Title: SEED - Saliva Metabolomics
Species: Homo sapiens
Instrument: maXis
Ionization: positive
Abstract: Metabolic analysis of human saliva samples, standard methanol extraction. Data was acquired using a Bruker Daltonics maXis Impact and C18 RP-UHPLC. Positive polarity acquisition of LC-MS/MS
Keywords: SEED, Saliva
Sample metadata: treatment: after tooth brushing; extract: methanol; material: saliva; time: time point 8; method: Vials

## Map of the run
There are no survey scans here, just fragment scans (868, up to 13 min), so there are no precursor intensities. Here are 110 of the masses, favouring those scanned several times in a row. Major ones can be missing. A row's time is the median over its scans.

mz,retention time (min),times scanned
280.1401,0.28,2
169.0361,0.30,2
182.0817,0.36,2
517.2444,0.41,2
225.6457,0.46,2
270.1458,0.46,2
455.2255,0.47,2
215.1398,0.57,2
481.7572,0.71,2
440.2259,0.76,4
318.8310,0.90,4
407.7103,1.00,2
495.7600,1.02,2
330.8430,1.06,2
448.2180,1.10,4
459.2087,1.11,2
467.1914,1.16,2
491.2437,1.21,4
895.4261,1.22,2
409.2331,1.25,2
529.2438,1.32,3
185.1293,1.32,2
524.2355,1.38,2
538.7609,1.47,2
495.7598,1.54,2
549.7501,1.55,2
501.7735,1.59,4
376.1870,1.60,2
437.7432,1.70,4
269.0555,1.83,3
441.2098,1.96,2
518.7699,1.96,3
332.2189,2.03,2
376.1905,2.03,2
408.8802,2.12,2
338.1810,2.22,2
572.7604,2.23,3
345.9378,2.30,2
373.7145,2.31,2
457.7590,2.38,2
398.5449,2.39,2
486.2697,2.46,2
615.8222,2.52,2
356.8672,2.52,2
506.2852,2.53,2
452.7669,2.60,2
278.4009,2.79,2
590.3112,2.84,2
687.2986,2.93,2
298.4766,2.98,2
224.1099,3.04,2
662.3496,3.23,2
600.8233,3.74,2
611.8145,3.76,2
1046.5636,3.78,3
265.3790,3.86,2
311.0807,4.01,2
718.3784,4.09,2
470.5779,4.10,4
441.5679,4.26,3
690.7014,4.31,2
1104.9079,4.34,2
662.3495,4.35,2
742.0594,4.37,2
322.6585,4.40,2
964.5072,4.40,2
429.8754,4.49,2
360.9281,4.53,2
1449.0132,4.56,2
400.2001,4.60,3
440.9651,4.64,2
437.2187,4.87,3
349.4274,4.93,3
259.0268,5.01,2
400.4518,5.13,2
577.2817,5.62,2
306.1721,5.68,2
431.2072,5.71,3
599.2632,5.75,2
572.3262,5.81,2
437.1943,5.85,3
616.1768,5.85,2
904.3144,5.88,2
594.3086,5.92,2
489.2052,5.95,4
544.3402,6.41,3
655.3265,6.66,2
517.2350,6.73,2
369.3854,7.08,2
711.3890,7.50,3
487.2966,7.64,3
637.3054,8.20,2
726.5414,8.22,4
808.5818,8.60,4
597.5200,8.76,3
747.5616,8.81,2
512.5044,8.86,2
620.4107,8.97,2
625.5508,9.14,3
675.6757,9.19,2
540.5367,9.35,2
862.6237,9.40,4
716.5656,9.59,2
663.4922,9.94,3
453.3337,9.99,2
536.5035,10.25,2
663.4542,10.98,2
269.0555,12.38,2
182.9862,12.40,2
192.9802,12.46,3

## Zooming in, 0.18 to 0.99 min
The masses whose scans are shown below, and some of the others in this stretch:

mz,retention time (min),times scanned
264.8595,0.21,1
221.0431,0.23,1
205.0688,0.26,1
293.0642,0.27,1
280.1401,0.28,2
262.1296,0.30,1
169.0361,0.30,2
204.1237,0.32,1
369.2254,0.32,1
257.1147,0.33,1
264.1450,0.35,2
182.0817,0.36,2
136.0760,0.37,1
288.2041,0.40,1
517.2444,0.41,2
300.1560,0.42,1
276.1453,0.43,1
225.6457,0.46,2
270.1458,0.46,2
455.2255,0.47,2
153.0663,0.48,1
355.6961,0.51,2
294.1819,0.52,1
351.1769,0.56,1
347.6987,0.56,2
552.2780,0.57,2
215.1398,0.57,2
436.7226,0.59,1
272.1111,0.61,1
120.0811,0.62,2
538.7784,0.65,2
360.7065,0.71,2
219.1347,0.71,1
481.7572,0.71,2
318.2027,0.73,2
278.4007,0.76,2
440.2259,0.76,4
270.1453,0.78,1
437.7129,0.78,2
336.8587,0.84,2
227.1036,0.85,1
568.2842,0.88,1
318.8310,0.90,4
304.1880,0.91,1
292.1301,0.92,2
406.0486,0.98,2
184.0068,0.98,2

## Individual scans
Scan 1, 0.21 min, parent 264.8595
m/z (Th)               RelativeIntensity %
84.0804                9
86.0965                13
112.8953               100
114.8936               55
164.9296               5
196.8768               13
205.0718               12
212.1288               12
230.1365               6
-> No confident match or formula.

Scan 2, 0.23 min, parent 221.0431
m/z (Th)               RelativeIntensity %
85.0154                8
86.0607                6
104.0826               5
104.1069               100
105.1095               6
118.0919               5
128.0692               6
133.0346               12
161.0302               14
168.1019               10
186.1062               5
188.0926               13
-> By mass alone: 86.0607 C4H8NO+.

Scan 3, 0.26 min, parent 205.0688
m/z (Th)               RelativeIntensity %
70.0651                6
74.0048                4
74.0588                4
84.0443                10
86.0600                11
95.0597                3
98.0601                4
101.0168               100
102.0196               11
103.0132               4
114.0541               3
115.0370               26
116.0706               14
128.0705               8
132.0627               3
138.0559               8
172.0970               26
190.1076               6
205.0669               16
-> Ion formula probably C6H14NaO6+. This scan alone may not settle the call. Some main peaks are unassigned, so the spectrum may be mixed.

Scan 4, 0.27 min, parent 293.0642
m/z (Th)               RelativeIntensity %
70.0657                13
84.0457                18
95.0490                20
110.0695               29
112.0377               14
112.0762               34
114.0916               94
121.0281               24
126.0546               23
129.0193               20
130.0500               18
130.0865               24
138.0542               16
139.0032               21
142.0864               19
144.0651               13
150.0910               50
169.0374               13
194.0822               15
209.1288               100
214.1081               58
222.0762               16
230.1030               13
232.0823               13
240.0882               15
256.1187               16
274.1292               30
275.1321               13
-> By mass alone: 144.0651 C6H10NO3+, 130.0500 C5H8NO3+, 129.0193 C5H5O4+, 112.0762 C6H10NO+, 70.0657 C4H8N+.

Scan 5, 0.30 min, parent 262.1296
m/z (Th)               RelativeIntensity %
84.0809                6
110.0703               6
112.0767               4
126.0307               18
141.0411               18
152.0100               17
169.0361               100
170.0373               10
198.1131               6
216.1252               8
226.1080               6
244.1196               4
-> Composition C11H20NO6+; not identified further. Another ion of the same compound would help confirm this. Some main peaks are unassigned, so the spectrum may be mixed.

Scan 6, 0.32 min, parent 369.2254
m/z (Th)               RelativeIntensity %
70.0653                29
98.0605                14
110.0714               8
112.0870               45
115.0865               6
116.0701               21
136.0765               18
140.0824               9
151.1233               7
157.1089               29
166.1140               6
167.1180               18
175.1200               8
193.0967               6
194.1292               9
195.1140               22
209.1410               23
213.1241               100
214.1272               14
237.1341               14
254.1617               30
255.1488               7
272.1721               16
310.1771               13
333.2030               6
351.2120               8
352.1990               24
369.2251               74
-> [M+H]+ of C16H28N6O4; probably H-arg-pro-pro-oh sulfate salt, NC(N)=NCCCC(N)C(=O)N1CCCC1C(=O)N1CCCC1C(=O)O or a near isomer. Class: Polypeptides.
Peak formulas, by exact mass: 70.0653 C4H8N+; 98.0605 C5H8NO+; 110.0714 C5H8N3+; 112.0870 C5H10N3+; 115.0865 C5H11N2O+; 116.0701 C5H10NO2+; 136.0765 C8H10NO+; 140.0824 C6H10N3O+; 151.1233 C9H15N2+; 157.1089 C6H13N4O+; 167.1180 C9H15N2O+; 175.1200 C6H15N4O2+ (C10H14N2O2 lost); 194.1292 C10H16N3O+ (C6H13N3O3 lost); 195.1140 C10H15N2O2+ (C6H14N4O2 lost); 209.1410 C10H17N4O+ (C6H12N2O3 lost); 213.1241 C10H17N2O3+ (C6H12N4O lost); 237.1341 C11H17N4O2+ (C5H12N2O2 lost); 254.1617 C11H20N5O2+ (C5H9NO2 lost); 272.1721 C11H22N5O3+ (C5H7NO lost); 310.1771 C15H24N3O4+ (CH5N3 lost); 333.2030 C16H25N6O2+ (2 H2O lost); 352.1990 C16H26N5O4+ (NH3 lost); 369.2251 C16H29N6O4+ precursor

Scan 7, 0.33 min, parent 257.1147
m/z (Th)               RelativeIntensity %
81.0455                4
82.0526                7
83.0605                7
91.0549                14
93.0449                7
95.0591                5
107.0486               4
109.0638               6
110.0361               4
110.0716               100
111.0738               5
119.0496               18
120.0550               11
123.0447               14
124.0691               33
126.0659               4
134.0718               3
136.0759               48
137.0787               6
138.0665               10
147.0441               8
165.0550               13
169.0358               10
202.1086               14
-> By mass alone: 123.0447 C7H7O2+, 93.0449 C5H5N2+, 91.0549 C7H7+, 83.0605 C4H7N2+.

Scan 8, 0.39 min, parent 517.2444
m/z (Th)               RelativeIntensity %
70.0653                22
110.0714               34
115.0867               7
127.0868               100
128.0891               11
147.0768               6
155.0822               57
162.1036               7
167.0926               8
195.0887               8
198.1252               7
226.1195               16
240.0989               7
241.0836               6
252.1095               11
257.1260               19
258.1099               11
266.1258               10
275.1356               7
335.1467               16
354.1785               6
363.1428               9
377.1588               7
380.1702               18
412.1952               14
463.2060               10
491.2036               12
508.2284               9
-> By mass alone: 147.0768 C5H11N2O3+, 115.0867 C5H11N2O+, 110.0714 C5H8N3+, 70.0653 C4H8N+. Often a marker: 110.0714 (histidine immonium), 70.0653 (proline immonium); isomers are possible.

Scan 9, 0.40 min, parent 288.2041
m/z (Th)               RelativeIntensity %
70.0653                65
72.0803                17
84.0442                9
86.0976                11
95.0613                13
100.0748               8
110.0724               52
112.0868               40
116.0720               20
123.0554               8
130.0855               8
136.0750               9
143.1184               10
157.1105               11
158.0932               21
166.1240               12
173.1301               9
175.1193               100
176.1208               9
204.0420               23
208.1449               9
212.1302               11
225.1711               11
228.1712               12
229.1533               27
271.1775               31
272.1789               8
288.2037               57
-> Ion C12H26N5O3+, likely [M+H]+ of C12H25N5O3; structure open.
Possible structures for C12H25N5O3 [M+H]+ (probability): Arginylleucine, CC(C)CC(NC(=O)C(N)CCCNC(=N)N)C(=O)O (8%); CCC(C)C(NC(=O)C(N)CCCN=C(N)N)C(=O)O (6%); other (86%)
Peak formulas, by exact mass: 70.0653 C4H8N+; 72.0803 C4H10N+; 84.0442 C4H6NO+; 86.0976 C5H12N+; 95.0613 C5H7N2+ (C7H19N3O3 lost); 110.0724 C5H8N3+ (C7H18N2O3 lost); 112.0868 C5H10N3+ (C7H16N2O3 lost); 123.0554 C6H7N2O+; 143.1184 C7H15N2O+ (C5H11N3O2 lost); 158.0932 C6H12N3O2+ (C6H14N2O lost); 166.1240 C10H16NO+ (C2H10N4O2 lost); 175.1193 C6H15N4O2+ (C6H11NO lost); 208.1449 C11H18N3O+; 225.1711 C11H21N4O+ (CH5NO2 lost); 228.1712 C11H22N3O2+ (CH4N2O lost); 271.1775 C12H23N4O3+ (NH3 lost); 288.2037 C12H26N5O3+ precursor

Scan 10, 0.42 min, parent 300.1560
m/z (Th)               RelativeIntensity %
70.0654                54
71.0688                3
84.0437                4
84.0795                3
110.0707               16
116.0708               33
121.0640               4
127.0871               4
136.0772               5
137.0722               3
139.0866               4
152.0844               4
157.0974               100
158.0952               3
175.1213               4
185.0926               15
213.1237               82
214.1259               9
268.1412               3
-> [M+H]+ of C13H21N3O5; probably Ser-Pro-Pro, NC(CO)C(=O)N1CCCC1C(=O)N1CCCC1C(=O)O or a near isomer.
Peak formulas, by exact mass: 70.0654 C4H8N+; 84.0437 C4H6NO+; 110.0707 C5H8N3+ (C8H14O5 lost); 116.0708 C5H10NO2+ (C8H12N2O3 lost); 127.0871 C6H11N2O+ (C7H11NO4 lost); 157.0974 C7H13N2O2+ (C6H9NO3 lost); 185.0926 C8H13N2O3+ (C5H9NO2 lost); 213.1237 C10H17N2O3+ (C3H5NO2 lost)

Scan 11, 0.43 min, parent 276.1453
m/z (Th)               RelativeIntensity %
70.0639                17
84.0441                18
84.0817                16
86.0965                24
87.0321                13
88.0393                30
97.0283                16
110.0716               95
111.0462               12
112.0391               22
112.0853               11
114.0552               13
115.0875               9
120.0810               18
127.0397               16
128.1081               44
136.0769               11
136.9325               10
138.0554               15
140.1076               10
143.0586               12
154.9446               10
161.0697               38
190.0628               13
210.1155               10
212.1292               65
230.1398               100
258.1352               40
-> Ion formula probably C12H22NO6+.
Peak formulas, by exact mass: 84.0441 C4H6NO+ (C8H16O5 lost); 84.0817 C5H10N+ (C7H12O6 lost); 86.0965 C5H12N+ (C7H10O6 lost); 88.0393 C3H6NO2+ (C9H16O4 lost); 97.0283 C5H5O2+ (C7H17NO4 lost); 112.0391 C5H6NO2+ (C7H16O4 lost); 114.0552 C5H8NO2+ (C7H14O4 lost); 120.0810 C8H10N+; 127.0397 C6H7O3+ (C6H15NO3 lost); 128.1081 C7H14NO+ (C5H8O5 lost); 136.0769 C8H10NO+; 138.0554 C7H8NO2+; 140.1076 C8H14NO+ (C4H8O5 lost); 190.0628 C11H10O3+•; 212.1292 C11H18NO3+ (CH2O2 + H2O lost); 230.1398 C11H20NO4+ (CH2O2 lost); 258.1352 C12H20NO5+ (H2O lost)

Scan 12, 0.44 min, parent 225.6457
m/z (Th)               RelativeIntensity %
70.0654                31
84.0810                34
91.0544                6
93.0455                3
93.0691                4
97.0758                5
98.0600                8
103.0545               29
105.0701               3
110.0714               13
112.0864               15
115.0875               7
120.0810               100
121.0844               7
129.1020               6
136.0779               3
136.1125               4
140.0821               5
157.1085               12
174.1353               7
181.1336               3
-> Unassigned.

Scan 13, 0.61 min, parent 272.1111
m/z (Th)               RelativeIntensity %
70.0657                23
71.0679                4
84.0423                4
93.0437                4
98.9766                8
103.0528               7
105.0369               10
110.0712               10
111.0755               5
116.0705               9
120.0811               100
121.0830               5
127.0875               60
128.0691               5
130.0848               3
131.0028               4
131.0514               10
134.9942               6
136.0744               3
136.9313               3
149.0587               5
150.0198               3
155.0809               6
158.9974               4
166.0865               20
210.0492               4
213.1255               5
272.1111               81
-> By mass alone: 127.0875 C6H11N2O+, 120.0811 C8H10N+, 116.0705 C5H10NO2+, 110.0712 C5H8N3+, 70.0657 C4H8N+. Often a marker: 120.0811 (phenylalanine immonium), 70.0657 (proline immonium); isomers are possible.

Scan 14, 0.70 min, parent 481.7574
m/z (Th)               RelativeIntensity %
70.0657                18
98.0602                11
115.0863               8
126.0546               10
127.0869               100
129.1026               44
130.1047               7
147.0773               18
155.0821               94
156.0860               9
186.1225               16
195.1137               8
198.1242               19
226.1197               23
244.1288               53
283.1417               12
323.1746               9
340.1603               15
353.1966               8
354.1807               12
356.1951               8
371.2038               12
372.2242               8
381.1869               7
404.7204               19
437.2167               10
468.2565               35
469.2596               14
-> By mass alone: 155.0821 C7H11N2O2+, 115.0863 C5H11N2O+, 70.0657 C4H8N+. Often a marker: 70.0657 (proline immonium); isomers are possible.

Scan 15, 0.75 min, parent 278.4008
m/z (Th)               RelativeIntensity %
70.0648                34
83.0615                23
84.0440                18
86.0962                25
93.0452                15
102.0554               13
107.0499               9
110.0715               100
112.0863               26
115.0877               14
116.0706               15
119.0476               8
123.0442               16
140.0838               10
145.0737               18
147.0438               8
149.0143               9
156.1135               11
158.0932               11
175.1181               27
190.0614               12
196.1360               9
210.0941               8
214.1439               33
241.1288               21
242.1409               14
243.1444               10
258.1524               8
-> By mass alone: 70.0648 C4H8N+. Often a marker: 70.0648 (proline immonium); isomers are possible.

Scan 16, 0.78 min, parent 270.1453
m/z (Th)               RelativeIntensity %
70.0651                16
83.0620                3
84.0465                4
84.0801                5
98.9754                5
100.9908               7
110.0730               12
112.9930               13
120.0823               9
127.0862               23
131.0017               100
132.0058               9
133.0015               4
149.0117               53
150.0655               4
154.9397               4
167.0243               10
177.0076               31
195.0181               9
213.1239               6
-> Ion formula probably C12H20N3O4+. Another ion of the same compound would help confirm this. Some main peaks are unassigned, so the spectrum may be mixed.

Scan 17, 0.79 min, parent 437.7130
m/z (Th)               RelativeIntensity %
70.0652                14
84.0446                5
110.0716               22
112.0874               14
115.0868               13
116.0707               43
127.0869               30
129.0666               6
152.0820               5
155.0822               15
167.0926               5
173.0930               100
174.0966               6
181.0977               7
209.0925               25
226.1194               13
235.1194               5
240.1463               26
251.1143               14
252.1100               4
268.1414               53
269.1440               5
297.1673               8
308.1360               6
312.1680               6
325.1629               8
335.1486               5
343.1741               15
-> By mass alone: 152.0820 C7H10N3O+, 116.0707 C5H10NO2+, 115.0868 C5H11N2O+, 70.0652 C4H8N+.

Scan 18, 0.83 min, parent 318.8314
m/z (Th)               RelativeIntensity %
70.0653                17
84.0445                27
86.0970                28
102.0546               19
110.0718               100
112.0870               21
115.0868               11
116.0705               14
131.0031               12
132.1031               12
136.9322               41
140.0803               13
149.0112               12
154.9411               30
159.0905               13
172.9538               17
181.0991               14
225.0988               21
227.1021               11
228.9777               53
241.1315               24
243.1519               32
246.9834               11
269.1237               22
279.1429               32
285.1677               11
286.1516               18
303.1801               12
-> By mass alone: 116.0705 C5H10NO2+, 115.0868 C5H11N2O+, 112.0870 C5H10N3+, 102.0546 C4H8NO2+, 86.0970 C5H12N+, 84.0445 C4H6NO+, 70.0653 C4H8N+. Often a marker: 86.0970 (leucine or isoleucine immonium), 84.0445 (glutamate or glutamine fragment), 70.0653 (proline immonium); isomers are possible.

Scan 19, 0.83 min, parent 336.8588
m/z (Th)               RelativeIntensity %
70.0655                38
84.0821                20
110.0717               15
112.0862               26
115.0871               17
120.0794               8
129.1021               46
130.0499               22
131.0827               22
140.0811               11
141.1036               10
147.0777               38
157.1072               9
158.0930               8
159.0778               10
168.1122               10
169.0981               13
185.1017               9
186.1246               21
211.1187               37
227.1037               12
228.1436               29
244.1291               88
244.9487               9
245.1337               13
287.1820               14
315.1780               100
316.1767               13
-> By mass alone: 130.0499 C5H8NO3+, 115.0871 C5H11N2O+, 70.0655 C4H8N+. Often a marker: 70.0655 (proline immonium); isomers are possible.

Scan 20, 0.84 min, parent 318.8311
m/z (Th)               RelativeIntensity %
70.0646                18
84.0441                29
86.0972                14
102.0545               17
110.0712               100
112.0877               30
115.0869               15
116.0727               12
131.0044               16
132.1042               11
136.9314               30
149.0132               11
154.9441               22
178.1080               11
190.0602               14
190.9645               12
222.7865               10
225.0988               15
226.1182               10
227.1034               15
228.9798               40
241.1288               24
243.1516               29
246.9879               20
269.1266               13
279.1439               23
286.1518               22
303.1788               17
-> By mass alone: 115.0869 C5H11N2O+, 110.0712 C5H8N3+, 102.0545 C4H8NO2+, 86.0972 C5H12N+, 84.0441 C4H6NO+, 70.0646 C4H8N+. Often a marker: 110.0712 (histidine immonium), 84.0441 (glutamate or glutamine fragment), 70.0646 (proline immonium); isomers are possible.

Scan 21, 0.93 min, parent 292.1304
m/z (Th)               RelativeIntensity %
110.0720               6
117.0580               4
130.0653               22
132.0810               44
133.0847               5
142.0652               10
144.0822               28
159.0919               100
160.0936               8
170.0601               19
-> [M+H]+ of C14H17N3O4; probably Trp-Ser, NC(Cc1c[nH]c2ccccc12)C(=O)NC(CO)C(=O)O or a near isomer.
Peak formulas, by exact mass: 110.0720 C5H8N3+ (C9H10O4 lost); 130.0653 C9H8N+ (C5H10N2O4 lost); 132.0810 C9H10N+ (C5H8N2O4 lost); 142.0652 C10H8N+ (C4H10N2O4 lost); 159.0919 C10H11N2+ (C4H7NO4 lost); 170.0601 C11H8NO+ (C3H10N2O3 lost)

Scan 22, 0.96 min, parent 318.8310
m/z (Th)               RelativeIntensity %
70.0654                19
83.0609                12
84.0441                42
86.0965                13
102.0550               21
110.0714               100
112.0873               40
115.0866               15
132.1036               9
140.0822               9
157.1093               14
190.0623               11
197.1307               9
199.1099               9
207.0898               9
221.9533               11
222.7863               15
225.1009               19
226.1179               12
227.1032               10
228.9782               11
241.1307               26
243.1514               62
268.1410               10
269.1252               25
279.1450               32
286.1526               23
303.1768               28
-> By mass alone: 115.0866 C5H11N2O+, 110.0714 C5H8N3+, 102.0550 C4H8NO2+, 86.0965 C5H12N+, 84.0441 C4H6NO+, 83.0609 C4H7N2+, 70.0654 C4H8N+. Often a marker: 110.0714 (histidine immonium), 84.0441 (glutamate or glutamine fragment), 70.0654 (proline immonium); isomers are possible.

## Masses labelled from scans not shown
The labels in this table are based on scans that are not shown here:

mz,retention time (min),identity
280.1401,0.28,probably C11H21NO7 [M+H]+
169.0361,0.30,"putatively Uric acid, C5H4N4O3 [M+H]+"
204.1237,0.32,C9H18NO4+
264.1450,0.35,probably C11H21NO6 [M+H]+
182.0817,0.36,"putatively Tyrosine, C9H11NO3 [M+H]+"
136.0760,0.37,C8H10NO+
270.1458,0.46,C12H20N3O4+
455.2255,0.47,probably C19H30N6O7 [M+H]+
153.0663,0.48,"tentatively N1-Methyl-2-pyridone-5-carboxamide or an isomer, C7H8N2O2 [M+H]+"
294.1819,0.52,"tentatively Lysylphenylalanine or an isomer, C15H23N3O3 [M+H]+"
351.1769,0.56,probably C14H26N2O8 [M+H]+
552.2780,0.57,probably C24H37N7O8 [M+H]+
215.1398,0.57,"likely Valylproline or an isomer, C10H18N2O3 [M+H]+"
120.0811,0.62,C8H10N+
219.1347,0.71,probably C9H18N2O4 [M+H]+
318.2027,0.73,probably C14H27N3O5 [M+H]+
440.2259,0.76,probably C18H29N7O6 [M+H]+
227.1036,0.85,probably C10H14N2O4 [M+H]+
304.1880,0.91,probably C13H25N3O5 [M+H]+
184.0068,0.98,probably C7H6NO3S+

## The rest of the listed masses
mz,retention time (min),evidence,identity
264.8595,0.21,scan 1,unlabelled
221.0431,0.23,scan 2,unlabelled
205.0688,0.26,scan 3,tentatively C6H14NaO6+ (the spectrum may be mixed)
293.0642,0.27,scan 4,unlabelled
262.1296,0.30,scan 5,probably C11H20NO6+ (the spectrum may be mixed)
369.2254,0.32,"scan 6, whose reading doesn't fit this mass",unlabelled
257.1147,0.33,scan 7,unlabelled
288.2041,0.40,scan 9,probably C12H25N5O3 [M+H]+
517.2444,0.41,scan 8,unlabelled
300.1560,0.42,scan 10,"likely Ser-Pro-Pro or an isomer, C13H21N3O5 [M+H]+"
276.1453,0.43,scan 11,tentatively C12H22NO6+
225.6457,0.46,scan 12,unlabelled
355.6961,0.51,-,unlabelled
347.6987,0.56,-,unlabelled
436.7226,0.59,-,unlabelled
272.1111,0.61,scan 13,unlabelled
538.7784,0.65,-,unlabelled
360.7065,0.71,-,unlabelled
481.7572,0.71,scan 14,unlabelled
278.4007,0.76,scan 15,unlabelled
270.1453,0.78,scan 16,tentatively C12H20N3O4+ (the spectrum may be mixed)
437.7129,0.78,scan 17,unlabelled
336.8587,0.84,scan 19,unlabelled
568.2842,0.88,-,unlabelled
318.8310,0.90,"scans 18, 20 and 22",unlabelled
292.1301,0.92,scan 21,"likely Trp-Ser or an isomer, C14H17N3O4 [M+H]+"
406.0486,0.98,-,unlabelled